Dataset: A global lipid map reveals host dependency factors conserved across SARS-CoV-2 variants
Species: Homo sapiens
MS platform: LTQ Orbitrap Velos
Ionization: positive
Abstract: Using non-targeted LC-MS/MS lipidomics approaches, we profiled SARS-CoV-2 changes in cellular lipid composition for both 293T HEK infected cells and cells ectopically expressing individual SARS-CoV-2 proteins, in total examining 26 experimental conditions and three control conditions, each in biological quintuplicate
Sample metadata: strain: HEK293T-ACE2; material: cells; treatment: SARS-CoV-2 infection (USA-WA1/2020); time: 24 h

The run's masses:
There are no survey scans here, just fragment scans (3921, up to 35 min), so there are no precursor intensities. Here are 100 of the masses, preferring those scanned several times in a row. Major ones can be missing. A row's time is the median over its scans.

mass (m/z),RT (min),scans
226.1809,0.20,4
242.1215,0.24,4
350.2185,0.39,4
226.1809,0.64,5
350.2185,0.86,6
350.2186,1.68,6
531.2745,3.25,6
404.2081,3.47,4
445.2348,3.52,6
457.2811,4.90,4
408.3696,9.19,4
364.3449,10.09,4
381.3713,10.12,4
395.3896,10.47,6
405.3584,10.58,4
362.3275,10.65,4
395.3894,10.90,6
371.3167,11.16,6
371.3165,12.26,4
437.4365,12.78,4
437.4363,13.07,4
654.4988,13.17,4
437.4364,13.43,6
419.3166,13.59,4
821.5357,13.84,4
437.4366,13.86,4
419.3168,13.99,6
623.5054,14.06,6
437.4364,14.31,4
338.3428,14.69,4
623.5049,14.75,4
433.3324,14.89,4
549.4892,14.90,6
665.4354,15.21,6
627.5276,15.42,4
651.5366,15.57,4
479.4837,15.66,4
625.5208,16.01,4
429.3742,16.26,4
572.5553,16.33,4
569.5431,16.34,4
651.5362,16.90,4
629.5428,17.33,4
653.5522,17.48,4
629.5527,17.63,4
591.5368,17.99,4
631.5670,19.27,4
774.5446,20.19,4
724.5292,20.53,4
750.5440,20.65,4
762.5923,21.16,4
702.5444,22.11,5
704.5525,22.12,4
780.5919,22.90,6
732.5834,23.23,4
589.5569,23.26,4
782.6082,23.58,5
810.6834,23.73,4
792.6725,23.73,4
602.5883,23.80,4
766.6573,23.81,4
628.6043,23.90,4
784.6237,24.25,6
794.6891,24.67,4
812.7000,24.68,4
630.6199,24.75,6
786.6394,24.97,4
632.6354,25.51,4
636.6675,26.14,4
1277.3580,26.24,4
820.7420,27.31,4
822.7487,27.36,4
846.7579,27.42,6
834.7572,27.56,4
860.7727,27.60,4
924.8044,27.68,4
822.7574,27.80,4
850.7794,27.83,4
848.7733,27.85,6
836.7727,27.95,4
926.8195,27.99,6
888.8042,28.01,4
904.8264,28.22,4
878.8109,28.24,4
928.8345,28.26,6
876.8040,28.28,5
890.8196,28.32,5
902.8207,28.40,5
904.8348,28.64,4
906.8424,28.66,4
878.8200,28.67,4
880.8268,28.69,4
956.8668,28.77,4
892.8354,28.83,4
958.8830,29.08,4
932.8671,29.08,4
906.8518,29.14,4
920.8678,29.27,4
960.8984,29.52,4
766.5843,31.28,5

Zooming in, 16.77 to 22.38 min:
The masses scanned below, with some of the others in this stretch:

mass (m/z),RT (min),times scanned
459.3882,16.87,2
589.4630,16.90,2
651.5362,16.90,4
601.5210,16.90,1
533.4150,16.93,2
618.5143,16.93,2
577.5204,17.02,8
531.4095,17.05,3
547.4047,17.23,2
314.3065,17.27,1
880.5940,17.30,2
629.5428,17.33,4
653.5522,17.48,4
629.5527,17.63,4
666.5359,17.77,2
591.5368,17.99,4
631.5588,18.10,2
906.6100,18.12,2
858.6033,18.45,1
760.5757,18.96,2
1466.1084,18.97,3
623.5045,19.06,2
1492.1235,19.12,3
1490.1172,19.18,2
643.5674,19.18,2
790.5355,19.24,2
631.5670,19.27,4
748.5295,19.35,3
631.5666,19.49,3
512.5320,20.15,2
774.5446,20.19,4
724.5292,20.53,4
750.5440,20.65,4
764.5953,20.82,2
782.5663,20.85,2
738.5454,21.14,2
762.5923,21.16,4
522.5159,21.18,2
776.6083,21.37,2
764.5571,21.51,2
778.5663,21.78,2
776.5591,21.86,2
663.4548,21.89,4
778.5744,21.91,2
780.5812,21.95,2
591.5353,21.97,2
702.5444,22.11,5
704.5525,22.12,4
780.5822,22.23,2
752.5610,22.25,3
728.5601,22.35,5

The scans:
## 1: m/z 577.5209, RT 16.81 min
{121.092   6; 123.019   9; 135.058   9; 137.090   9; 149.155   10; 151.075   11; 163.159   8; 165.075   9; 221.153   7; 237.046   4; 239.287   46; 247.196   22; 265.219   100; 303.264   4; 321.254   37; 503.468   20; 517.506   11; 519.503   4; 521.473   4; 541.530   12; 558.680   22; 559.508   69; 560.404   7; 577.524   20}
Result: Tentative composition C37H69O4+. Some main peaks are unassigned, so the spectrum may be mixed.

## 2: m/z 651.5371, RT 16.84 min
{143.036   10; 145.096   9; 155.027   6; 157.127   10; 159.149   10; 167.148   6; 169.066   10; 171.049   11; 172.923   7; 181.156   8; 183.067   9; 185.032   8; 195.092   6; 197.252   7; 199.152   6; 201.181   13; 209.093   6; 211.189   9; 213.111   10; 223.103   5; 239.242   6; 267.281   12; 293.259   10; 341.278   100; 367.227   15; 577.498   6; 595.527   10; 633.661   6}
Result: Tentative composition C43H71O4+. A better scan would help confirm this. Some main peaks are unassigned, so the spectrum may be mixed.

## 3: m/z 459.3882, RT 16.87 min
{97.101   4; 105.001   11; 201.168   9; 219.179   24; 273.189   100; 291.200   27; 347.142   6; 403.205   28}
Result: Tentative formulas, best first: C27H55O3S+, score 0.38. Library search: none.

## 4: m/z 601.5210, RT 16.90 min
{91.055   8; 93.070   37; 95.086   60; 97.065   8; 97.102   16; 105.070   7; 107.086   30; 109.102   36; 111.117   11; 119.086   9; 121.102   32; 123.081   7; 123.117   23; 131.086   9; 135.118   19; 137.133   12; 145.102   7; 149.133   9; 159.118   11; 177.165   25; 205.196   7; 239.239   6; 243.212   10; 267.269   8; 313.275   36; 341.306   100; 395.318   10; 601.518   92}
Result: Tentative composition C39H69O4+.
Assigned peaks: 601.518 = C39H69O4+ (precursor); 395.318 = C24H43O4+; 341.306 = C21H41O3+; 313.275 = C19H37O3+; 267.269 = C18H35O+; 243.212 = C18H27+; 239.239 = C16H31O+; 205.196 = C15H25+; 177.165 = C13H21+; 159.118 = C12H15+; 149.133 = C11H17+; 145.102 = C11H13+; 137.133 = C10H17+; 135.118 = C10H15+; 131.086 = C10H11+; 123.117 = C9H15+; 123.081 = C8H11O+; 121.102 = C9H13+; 119.086 = C9H11+; 111.117 = C8H15+; 109.102 = C8H13+; 107.086 = C8H11+; 105.070 = C8H9+; 97.102 = C7H13+; 97.065 = C6H9O+; 95.086 = C7H11+; 93.070 = C7H9+; 91.055 = C7H7+

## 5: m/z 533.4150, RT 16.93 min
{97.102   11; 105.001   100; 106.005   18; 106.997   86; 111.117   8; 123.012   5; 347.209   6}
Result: By mass alone: 111.117 C8H15+, 97.102 C7H13+. No confident formula. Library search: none.

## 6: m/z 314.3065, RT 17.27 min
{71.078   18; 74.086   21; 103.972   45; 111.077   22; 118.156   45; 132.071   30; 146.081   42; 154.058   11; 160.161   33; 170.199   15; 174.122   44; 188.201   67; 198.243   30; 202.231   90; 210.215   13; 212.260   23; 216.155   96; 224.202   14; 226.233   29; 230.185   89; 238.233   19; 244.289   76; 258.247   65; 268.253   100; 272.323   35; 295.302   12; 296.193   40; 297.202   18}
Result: Tentative composition C19H40NO2+. Some main peaks are unassigned, so the spectrum may be mixed.

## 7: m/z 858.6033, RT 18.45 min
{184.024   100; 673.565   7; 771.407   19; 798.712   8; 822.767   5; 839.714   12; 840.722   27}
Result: A weak lead: PC 42:8, C50H84NO8P, [M+H]+.
Assigned peaks: 184.024 = C7H6NO5+

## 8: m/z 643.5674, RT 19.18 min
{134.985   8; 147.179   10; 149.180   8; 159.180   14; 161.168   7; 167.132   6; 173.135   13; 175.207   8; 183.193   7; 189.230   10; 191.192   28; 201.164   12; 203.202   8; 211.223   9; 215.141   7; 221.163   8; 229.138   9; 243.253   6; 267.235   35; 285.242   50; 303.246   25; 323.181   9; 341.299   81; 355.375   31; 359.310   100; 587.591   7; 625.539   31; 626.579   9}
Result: Tentative composition C42H75O4+. Some main peaks are unassigned, so the spectrum may be mixed.

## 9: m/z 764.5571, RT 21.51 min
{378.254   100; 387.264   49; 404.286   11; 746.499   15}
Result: The ion is C44H79NO7P+. Likely class: Glycerophospholipids. A better scan would help confirm this.

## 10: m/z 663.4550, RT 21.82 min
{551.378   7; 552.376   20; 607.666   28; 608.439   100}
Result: [M+H]+ of C42H63O4P, probably Tris(2,4-di-tert-butylphenyl)phosphate, CC(C)(C)c1ccc(OP(=O)(Oc2ccc(C(C)(C)C)cc2C(C)(C)C)Oc2ccc(C(C)(C)C)cc2C(C)(C)C)c(C(C)(C)C)c1. Likely class: Organic phosphoric acids and derivatives. A better scan would help confirm this.
Possible structures for C42H63O4P [M+H]+ (probability): Tris(2,4-di-tert-butylphenyl)phosphate, CC(C)(C)c1ccc(OP(=O)(Oc2ccc(C(C)(C)C)cc2C(C)(C)C)Oc2ccc(C(C)(C)C)cc2C(C)(C)C)c(C(C)(C)C)c1, p=0.77; not listed, p=0.23
Assigned peaks: 608.439 = C39H61O3P+•; 552.376 = C35H53O3P+•

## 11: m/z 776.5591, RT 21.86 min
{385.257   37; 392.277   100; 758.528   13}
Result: Tentative composition C45H79NO7P+. A better scan would help confirm this.

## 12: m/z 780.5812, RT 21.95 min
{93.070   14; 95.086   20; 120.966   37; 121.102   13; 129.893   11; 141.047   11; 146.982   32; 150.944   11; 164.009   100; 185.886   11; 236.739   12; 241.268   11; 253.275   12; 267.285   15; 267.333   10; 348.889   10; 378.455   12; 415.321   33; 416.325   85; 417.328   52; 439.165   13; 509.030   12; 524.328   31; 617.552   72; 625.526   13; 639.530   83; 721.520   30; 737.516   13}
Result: By mass alone: 121.102 C9H13+, 95.086 C7H11+, 93.070 C7H9+. No confident formula. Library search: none.

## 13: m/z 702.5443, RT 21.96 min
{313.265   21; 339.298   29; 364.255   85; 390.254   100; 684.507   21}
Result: Tentative composition C39H77NO7P+. Likely class: Glycerophospholipids. A better scan would help confirm this.

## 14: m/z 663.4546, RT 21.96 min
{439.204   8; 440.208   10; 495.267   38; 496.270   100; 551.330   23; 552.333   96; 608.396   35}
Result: [M+H]+ of C42H63O4P, probably Tris(2,4-di-tert-butylphenyl)phosphate, CC(C)(C)c1ccc(OP(=O)(Oc2ccc(C(C)(C)C)cc2C(C)(C)C)Oc2ccc(C(C)(C)C)cc2C(C)(C)C)c(C(C)(C)C)c1.

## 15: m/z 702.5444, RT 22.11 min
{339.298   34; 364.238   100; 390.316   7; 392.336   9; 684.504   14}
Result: Tentative composition C39H77NO7P+. Likely class: Glycerophospholipids. A better scan would help confirm this.
Assigned peaks: 390.316 = C21H45NO3P+

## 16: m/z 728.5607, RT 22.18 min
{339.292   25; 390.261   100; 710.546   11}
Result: Tentative composition C41H79NO7P+.

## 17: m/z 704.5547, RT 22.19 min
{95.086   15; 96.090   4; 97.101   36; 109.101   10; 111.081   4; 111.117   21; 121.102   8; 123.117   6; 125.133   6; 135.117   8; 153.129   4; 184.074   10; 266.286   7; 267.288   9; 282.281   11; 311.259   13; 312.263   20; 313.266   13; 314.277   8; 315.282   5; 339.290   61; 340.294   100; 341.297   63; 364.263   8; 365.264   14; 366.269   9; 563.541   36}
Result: By mass alone: 135.117 C10H15+, 125.133 C9H17+, 123.117 C9H15+, 121.102 C9H13+, 111.117 C8H15+, 109.101 C8H13+, 97.101 C7H13+, 95.086 C7H11+. No confident formula. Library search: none.

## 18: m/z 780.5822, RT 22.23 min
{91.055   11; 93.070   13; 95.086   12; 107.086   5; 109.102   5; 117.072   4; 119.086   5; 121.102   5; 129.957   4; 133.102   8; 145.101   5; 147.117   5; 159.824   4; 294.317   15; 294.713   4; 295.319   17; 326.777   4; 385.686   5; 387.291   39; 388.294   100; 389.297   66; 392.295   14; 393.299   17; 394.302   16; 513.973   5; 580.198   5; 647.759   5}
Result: By mass alone: 147.117 C11H15+, 145.101 C11H13+, 121.102 C9H13+, 119.086 C9H11+, 107.086 C8H11+, 95.086 C7H11+, 93.070 C7H9+, 91.055 C7H7+. No confident formula. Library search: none.

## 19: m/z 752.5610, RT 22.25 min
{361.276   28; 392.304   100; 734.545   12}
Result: The ion is C43H79NO7P+.

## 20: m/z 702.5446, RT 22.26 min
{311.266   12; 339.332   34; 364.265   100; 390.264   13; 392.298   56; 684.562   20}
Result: Tentative composition C39H77NO7P+.

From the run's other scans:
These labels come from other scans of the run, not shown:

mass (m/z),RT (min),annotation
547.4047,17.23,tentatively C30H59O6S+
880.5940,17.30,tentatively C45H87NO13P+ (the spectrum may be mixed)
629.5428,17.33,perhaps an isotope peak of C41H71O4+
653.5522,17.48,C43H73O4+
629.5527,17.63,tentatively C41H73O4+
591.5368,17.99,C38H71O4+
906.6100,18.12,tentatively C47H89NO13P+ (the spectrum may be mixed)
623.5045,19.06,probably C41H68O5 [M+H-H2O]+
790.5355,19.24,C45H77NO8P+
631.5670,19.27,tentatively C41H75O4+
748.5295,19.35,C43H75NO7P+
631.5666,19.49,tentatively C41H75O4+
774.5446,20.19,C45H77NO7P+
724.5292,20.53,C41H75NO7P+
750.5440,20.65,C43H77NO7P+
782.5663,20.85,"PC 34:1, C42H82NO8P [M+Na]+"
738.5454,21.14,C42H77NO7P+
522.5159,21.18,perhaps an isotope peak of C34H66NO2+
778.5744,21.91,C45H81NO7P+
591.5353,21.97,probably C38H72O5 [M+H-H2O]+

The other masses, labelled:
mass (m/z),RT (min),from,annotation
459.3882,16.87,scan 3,not assigned
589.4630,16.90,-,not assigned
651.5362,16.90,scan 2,tentatively C43H71O4+ (the spectrum may be mixed)
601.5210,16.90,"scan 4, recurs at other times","tentatively C39H69O4+ (perhaps background, or a peak's tail)"
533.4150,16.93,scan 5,not assigned
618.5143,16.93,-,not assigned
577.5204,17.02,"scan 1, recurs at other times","tentatively C37H69O4+ (the spectrum may be mixed) (perhaps background, or a peak's tail)"
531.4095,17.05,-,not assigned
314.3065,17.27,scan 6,tentatively C19H40NO2+ (the spectrum may be mixed)
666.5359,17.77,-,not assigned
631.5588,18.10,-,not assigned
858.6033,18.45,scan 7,"tentatively PC 42:8, C50H84NO8P [M+H]+"
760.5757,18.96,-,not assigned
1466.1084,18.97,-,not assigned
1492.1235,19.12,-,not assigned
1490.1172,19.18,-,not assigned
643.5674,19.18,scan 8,tentatively C42H75O4+ (the spectrum may be mixed)
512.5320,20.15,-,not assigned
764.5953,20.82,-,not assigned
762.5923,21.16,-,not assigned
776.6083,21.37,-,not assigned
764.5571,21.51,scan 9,probably C44H79NO7P+
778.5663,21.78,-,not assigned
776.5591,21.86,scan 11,tentatively C45H79NO7P+
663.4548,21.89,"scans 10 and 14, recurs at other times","likely Tris(2,4-di-tert-butylphenyl)phosphate, C42H63O4P [M+H]+, usually a lab contaminant (perhaps background, or a peak's tail)"
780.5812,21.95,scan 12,not assigned
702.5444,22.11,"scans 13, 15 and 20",tentatively C39H77NO7P+
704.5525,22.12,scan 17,not assigned
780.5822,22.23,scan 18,not assigned
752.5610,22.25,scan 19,probably C43H79NO7P+
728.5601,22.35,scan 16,tentatively C41H79NO7P+